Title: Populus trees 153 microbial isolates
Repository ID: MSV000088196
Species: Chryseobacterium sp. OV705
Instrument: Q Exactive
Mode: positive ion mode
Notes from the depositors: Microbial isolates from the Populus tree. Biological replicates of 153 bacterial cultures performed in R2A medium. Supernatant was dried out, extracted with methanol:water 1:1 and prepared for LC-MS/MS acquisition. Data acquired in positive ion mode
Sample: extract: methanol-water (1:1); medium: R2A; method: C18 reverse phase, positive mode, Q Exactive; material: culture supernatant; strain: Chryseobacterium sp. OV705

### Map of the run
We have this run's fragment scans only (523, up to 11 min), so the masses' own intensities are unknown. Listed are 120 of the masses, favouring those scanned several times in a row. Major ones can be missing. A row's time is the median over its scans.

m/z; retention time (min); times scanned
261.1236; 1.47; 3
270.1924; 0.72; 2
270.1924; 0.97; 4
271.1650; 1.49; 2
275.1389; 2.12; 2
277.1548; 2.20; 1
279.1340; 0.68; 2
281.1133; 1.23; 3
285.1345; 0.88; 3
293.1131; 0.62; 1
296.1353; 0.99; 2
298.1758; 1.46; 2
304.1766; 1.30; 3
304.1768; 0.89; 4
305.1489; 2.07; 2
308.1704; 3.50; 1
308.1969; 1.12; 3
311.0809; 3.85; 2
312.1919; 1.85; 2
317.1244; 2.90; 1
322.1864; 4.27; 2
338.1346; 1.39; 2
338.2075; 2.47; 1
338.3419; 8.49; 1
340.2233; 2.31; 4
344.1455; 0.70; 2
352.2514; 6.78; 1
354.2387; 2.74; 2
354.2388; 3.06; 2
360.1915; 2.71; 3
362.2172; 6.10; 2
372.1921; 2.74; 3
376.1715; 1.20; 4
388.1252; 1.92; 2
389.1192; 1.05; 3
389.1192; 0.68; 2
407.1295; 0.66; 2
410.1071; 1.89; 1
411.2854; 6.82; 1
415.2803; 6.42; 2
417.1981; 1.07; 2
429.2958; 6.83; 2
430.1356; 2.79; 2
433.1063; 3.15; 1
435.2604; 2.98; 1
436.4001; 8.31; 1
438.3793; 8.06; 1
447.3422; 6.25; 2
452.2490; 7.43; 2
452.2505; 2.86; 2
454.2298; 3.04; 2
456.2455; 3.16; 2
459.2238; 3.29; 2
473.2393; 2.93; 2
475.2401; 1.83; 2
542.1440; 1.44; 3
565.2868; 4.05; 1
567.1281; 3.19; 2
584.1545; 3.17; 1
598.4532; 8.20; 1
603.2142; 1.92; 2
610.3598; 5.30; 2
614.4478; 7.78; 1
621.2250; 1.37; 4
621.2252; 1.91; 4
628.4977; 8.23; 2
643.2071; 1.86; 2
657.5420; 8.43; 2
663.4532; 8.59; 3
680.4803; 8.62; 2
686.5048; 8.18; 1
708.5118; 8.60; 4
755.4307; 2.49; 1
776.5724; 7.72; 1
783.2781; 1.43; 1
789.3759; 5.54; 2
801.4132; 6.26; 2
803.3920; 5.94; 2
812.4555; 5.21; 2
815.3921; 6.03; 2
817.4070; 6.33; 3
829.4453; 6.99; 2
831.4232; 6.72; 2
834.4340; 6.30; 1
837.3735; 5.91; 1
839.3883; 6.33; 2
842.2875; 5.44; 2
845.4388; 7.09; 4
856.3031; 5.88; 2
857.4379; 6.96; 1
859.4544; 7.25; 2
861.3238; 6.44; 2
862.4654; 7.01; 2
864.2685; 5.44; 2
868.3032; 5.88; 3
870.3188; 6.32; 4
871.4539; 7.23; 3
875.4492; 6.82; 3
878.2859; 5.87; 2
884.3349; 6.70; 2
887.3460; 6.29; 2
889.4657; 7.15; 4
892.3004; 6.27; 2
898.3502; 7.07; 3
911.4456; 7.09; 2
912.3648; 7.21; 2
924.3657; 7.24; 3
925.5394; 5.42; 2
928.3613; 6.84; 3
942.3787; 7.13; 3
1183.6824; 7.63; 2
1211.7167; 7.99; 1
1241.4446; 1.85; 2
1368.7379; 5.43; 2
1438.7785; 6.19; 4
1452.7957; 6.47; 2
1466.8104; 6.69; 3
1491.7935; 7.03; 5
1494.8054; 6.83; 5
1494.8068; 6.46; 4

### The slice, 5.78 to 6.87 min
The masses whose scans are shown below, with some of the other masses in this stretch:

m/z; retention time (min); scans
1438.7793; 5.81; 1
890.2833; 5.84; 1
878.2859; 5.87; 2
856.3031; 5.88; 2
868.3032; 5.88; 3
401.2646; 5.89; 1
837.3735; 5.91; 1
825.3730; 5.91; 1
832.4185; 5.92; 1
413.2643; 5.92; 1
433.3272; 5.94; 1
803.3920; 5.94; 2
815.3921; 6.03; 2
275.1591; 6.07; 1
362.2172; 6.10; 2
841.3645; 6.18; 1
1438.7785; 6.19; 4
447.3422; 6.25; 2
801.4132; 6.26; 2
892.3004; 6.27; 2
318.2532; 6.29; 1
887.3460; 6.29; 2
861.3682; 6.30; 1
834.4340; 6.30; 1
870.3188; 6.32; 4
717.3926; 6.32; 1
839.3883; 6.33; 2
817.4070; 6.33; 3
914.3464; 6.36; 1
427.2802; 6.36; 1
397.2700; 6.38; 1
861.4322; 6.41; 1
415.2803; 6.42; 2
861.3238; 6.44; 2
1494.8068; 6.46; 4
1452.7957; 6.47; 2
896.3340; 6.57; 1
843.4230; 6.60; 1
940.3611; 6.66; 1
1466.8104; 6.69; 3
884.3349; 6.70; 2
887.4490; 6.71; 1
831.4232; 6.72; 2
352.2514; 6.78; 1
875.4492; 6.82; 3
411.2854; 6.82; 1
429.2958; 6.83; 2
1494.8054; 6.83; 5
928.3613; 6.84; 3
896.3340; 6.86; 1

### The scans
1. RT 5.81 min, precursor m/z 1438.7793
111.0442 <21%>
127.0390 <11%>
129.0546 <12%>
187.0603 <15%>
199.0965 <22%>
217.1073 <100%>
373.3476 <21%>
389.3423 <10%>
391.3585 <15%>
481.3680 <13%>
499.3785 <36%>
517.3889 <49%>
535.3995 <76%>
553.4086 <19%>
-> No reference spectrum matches. No confident formula. Low-mass fragments fit 129.0546 C6H9O3+, 127.0390 C6H7O3+, 111.0442 C6H7O2+.

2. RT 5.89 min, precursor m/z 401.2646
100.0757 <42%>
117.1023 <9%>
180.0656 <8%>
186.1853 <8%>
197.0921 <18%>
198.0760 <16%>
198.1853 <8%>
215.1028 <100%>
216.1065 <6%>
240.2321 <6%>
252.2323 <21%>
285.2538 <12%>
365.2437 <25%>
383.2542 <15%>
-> Ion C20H37N2O6+, likely [M+H]+ of C20H36N2O6; structure open.
Annotated peaks:
  383.2542 C20H35N2O5+
  365.2437 C20H33N2O4+
  285.2538 C16H33N2O2+
  252.2323 C16H30NO+
  240.2321 C15H30NO+
  215.1028 C9H15N2O4+
  198.1853 C12H24NO+
  198.0760 C9H12NO4+
  197.0921 C9H13N2O3+
  186.1853 C11H24NO+
  180.0656 C9H10NO3+
  117.1023 C5H13N2O+
  100.0757 C5H10NO+

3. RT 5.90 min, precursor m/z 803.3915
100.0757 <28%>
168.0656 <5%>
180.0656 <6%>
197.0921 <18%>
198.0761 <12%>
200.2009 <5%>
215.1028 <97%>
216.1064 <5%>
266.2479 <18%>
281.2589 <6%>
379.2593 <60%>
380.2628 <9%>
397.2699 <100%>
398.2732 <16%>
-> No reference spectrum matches. No confident formula. Low-mass fragments fit 168.0656 C8H10NO3+, 100.0757 C5H10NO+.

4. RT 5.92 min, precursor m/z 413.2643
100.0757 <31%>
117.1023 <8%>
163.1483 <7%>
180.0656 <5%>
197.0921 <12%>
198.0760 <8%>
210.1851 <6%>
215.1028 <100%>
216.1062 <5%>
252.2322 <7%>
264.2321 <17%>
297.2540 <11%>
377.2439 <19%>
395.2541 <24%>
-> Ion C21H37N2O6+, likely [M+H]+ of C21H36N2O6; structure open.
Annotated peaks:
  395.2541 C21H35N2O5+
  377.2439 C21H33N2O4+
  297.2540 C17H33N2O2+
  264.2321 C17H30NO+
  252.2322 C16H30NO+
  215.1028 C9H15N2O4+
  210.1851 C13H24NO+
  198.0760 C9H12NO4+
  197.0921 C9H13N2O3+
  180.0656 C9H10NO3+
  163.1483 C12H19+
  117.1023 C5H13N2O+
  100.0757 C5H10NO+

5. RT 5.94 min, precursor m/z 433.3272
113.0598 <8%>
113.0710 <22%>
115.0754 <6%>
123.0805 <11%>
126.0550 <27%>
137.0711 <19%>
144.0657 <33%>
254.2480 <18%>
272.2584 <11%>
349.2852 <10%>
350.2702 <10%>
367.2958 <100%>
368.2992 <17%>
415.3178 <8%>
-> Ion C22H45N2O6+, likely [M+H]+ of C22H44N2O6; structure open.
Annotated peaks:
  415.3178 C22H43N2O5+
  367.2958 C21H39N2O3+
  350.2702 C21H36NO3+
  349.2852 C21H37N2O2+
  272.2584 C16H34NO2+
  254.2480 C16H32NO+
  144.0657 C6H10NO3+
  137.0711 C7H9N2O+
  126.0550 C6H8NO2+
  123.0805 C8H11O+
  113.0710 C5H9N2O+
  113.0598 C6H9O2+

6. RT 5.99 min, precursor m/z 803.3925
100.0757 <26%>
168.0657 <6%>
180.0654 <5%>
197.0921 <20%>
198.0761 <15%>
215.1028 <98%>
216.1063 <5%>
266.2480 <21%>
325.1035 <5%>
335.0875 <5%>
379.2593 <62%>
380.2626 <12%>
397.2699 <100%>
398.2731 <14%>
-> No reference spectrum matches. No confident formula. Low-mass fragments fit 168.0657 C8H10NO3+, 100.0757 C5H10NO+.

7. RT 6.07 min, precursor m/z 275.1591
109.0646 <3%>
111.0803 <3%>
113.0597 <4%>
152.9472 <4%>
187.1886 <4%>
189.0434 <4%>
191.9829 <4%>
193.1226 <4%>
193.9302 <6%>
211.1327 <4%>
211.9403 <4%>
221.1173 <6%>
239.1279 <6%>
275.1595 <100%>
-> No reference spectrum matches. No confident formula. Low-mass fragments fit 113.0597 C6H9O2+, 111.0803 C7H11O+, 109.0646 C7H9O+.

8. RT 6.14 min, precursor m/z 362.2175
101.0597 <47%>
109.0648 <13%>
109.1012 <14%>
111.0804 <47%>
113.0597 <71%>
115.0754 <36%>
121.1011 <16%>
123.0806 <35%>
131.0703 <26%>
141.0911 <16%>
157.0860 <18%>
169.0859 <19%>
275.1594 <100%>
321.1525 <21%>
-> Ion C17H32NO7+, likely [M+NH4]+ of C17H28O7; structure open.
Annotated peaks:
  169.0859 C9H13O3+
  157.0860 C8H13O3+
  141.0911 C8H13O2+
  131.0703 C6H11O3+
  123.0806 C8H11O+
  121.1011 C9H13+
  115.0754 C6H11O2+
  113.0597 C6H9O2+
  111.0804 C7H11O+
  109.1012 C8H13+
  109.0648 C7H9O+
  101.0597 C5H9O2+

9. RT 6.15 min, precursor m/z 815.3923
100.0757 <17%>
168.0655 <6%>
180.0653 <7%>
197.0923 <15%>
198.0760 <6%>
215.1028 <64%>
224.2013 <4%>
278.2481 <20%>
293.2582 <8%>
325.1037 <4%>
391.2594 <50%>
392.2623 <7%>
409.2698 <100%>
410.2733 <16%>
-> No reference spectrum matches. No confident formula. Low-mass fragments fit 168.0655 C8H10NO3+, 100.0757 C5H10NO+.

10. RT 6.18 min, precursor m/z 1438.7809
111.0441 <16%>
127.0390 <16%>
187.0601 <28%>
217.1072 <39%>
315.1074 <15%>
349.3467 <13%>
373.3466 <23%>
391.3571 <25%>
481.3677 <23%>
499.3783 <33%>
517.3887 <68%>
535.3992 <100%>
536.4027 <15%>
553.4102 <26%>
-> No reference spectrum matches. No confident formula. Low-mass fragments fit 127.0390 C6H7O3+, 111.0441 C6H7O2+.

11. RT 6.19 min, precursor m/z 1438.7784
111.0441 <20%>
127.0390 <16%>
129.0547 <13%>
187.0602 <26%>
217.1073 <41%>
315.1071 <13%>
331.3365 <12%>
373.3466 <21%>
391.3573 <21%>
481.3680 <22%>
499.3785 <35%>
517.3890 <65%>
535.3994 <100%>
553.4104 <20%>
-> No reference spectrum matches. No confident formula. Low-mass fragments fit 129.0547 C6H9O3+, 127.0390 C6H7O3+, 111.0441 C6H7O2+.

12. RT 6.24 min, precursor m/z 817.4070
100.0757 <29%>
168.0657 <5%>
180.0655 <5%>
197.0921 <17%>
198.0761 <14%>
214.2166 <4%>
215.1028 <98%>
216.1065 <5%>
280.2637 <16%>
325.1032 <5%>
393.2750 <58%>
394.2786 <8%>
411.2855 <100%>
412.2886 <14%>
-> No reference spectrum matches. No confident formula. Low-mass fragments fit 168.0657 C8H10NO3+, 100.0757 C5H10NO+.

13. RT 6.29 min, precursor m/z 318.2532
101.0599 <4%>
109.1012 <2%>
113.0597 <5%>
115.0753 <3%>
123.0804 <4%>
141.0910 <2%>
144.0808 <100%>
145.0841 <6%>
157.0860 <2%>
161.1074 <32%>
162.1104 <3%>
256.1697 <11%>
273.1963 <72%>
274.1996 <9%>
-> Best ion formula, uncertain: C19H32N3O+.
Annotated peaks:
  273.1963 C17H25N2O+
  161.1074 C10H13N2+
  144.0808 C10H10N+
  123.0804 C8H11O+

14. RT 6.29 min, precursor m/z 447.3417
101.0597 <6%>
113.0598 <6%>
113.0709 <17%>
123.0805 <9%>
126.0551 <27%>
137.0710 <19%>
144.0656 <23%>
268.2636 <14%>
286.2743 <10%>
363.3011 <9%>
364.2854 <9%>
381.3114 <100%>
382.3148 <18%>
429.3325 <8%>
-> Ion C23H47N2O6+, likely [M+H]+ of C23H46N2O6; structure open.
Annotated peaks:
  429.3325 C23H45N2O5+
  381.3114 C22H41N2O3+
  364.2854 C22H38NO3+
  363.3011 C22H39N2O2+
  286.2743 C17H36NO2+
  268.2636 C17H34NO+
  144.0656 C6H10NO3+
  137.0710 C7H9N2O+
  126.0551 C6H8NO2+
  123.0805 C8H11O+
  113.0709 C5H9N2O+
  113.0598 C6H9O2+
  101.0597 C5H9O2+

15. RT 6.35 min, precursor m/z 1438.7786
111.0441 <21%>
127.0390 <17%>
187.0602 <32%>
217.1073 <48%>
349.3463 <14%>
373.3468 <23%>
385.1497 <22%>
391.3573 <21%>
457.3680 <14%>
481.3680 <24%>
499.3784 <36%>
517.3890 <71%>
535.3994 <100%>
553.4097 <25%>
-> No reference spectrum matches. No confident formula. Low-mass fragments fit 127.0390 C6H7O3+, 111.0441 C6H7O2+.

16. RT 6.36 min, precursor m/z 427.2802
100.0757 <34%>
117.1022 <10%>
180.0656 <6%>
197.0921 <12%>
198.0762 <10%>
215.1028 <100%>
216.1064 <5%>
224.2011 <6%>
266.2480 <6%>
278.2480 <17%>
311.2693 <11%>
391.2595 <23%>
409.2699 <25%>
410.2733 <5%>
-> Best ion formula, uncertain: C22H39N2O6+.
Annotated peaks:
  409.2699 C22H37N2O5+
  391.2595 C22H35N2O4+
  311.2693 C18H35N2O2+
  278.2480 C18H32NO+
  266.2480 C17H32NO+
  224.2011 C14H26NO+
  215.1028 C9H15N2O4+
  198.0762 C9H12NO4+
  197.0921 C9H13N2O3+
  180.0656 C9H10NO3+
  117.1022 C5H13N2O+
  100.0757 C5H10NO+

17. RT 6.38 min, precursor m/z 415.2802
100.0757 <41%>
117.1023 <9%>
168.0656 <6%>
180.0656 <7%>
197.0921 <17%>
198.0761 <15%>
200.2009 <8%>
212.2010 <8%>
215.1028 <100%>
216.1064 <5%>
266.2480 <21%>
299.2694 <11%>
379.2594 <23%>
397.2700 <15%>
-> Ion C21H39N2O6+, likely [M+H]+ of C21H38N2O6; structure open.
Annotated peaks:
  397.2700 C21H37N2O5+
  379.2594 C21H35N2O4+
  299.2694 C17H35N2O2+
  266.2480 C17H32NO+
  215.1028 C9H15N2O4+
  212.2010 C13H26NO+
  200.2009 C12H26NO+
  198.0761 C9H12NO4+
  197.0921 C9H13N2O3+
  180.0656 C9H10NO3+
  168.0656 C8H10NO3+
  117.1023 C5H13N2O+
  100.0757 C5H10NO+

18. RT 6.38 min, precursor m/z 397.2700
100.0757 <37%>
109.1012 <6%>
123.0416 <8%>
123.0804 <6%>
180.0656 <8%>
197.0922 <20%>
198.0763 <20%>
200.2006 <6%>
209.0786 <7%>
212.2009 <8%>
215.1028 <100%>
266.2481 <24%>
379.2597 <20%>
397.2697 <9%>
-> Comes out with scan 17, and the two masses fit one molecule, C21H38N2O6, as [M+H]+ there and [M+H-H2O]+ here. The ion is then C21H37N2O5+.
Annotated peaks:
  397.2697 C21H37N2O5+ precursor
  379.2597 C21H35N2O4+
  266.2481 C17H32NO+
  215.1028 C9H15N2O4+
  212.2009 C13H26NO+
  200.2006 C12H26NO+
  198.0763 C9H12NO4+
  197.0922 C9H13N2O3+
  180.0656 C9H10NO3+
  123.0804 C8H11O+
  109.1012 C8H13+
  100.0757 C5H10NO+

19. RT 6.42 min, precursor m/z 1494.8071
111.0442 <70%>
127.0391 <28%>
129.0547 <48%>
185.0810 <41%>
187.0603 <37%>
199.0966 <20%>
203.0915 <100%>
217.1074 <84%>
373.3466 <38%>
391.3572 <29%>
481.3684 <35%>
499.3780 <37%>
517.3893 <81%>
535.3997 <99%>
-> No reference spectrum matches. No confident formula. Low-mass fragments fit 129.0547 C6H9O3+, 127.0391 C6H7O3+, 111.0442 C6H7O2+.

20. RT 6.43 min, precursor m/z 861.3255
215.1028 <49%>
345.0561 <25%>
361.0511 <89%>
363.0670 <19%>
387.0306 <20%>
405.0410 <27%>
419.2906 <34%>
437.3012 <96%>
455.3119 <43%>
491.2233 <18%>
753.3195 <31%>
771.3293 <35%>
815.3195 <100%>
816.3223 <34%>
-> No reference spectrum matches. No confident formula. Losses from the precursor: CH2O2 to 815.3195.

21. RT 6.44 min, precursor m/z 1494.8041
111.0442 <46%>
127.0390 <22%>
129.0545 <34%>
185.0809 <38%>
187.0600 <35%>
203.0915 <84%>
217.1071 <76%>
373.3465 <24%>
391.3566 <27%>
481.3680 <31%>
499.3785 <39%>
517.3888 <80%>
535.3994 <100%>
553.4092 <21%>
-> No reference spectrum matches. No confident formula. Low-mass fragments fit 129.0545 C6H9O3+, 127.0390 C6H7O3+, 111.0442 C6H7O2+.

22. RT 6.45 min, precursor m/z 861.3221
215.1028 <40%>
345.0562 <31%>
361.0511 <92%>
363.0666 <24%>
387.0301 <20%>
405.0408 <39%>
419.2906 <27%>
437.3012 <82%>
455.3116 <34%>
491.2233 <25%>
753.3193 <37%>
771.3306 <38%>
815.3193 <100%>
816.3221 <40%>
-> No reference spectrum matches. No confident formula. Losses from the precursor: CH2O2 to 815.3193.

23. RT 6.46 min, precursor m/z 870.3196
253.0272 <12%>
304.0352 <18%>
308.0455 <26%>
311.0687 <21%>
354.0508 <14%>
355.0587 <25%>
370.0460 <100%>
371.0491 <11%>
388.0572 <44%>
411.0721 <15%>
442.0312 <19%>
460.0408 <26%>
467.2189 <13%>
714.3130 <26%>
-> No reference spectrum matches. No confident formula.

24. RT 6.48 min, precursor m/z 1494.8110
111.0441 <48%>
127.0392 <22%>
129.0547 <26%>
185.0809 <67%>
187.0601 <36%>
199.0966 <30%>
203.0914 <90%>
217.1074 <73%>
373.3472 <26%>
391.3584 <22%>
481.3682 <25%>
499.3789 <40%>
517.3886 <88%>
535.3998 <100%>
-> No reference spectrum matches. No confident formula. Low-mass fragments fit 129.0547 C6H9O3+, 127.0392 C6H7O3+, 111.0441 C6H7O2+.

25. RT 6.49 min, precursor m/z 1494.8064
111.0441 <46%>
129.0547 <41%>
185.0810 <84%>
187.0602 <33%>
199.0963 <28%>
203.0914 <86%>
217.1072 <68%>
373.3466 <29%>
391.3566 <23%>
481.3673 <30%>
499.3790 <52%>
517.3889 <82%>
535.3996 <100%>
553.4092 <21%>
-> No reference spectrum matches. No confident formula. Low-mass fragments fit 129.0547 C6H9O3+, 111.0441 C6H7O2+.

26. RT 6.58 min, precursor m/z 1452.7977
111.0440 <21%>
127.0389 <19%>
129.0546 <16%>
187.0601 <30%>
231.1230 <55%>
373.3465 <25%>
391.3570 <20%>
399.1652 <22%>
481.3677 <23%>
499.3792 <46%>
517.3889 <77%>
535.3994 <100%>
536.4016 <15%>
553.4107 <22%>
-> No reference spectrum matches. No confident formula. Low-mass fragments fit 129.0546 C6H9O3+, 127.0389 C6H7O3+, 111.0440 C6H7O2+.

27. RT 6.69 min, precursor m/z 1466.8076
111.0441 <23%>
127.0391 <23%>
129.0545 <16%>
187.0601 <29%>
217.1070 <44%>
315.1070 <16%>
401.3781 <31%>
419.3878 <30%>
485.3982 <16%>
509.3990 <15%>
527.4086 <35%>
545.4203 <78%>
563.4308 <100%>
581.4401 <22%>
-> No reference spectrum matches. No confident formula. Low-mass fragments fit 129.0545 C6H9O3+, 127.0391 C6H7O3+, 111.0441 C6H7O2+.

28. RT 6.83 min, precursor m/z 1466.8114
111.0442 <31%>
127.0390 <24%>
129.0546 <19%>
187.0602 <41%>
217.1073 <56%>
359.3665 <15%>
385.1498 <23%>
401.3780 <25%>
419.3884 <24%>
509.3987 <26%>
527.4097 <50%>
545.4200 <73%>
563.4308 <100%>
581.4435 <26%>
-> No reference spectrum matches. No confident formula. Low-mass fragments fit 129.0546 C6H9O3+, 127.0390 C6H7O3+, 111.0442 C6H7O2+.

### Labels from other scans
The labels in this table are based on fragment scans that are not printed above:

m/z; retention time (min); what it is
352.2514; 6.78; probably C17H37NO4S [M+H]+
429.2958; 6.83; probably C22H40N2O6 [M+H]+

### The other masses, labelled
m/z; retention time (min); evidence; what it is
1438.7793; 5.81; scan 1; not assigned
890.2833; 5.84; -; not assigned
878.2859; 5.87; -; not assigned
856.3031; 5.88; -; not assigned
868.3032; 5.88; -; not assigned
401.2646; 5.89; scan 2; probably C20H36N2O6 [M+H]+
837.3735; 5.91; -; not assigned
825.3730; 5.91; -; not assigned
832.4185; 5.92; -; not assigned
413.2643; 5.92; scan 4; probably C21H36N2O6 [M+H]+
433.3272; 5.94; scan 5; probably C22H44N2O6 [M+H]+
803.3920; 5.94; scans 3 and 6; not assigned
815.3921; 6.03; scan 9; not assigned
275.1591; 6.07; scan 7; not assigned
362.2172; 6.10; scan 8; probably C17H28O7 [M+NH4]+
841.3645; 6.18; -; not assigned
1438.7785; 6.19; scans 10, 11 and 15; not assigned
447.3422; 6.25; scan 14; probably C23H46N2O6 [M+H]+
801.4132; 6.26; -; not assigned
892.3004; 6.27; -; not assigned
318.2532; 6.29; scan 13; tentatively C19H32N3O+
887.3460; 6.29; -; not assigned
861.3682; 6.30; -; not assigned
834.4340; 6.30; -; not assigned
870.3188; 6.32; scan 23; not assigned
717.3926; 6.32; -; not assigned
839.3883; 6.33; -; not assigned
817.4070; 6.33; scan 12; not assigned
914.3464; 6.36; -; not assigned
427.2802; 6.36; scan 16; tentatively C22H39N2O6+
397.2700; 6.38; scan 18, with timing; probably [M+H-H2O]+ of the molecule that gives 415.2803 (C21H38N2O6)
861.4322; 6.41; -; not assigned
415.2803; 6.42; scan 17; probably C21H38N2O6 [M+H]+
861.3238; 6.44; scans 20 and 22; not assigned
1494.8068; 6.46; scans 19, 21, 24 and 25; not assigned
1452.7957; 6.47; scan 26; not assigned
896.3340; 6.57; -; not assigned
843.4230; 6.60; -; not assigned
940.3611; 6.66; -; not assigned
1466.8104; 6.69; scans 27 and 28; not assigned
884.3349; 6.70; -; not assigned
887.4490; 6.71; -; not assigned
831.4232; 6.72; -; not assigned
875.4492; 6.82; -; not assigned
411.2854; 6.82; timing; probably [M+H-H2O]+ of the molecule that gives 429.2958 (C22H40N2O6)
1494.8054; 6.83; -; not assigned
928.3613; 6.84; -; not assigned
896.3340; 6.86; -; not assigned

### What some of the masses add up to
- At 6.42 min, 2 masses probably come from one molecule, C21H38N2O6: 415.2803 [M+H]+ and 397.2700 [M+H-H2O]+.
- At 6.83 min, 2 masses probably come from one molecule, C22H40N2O6: 429.2958 [M+H]+ and 411.2854 [M+H-H2O]+.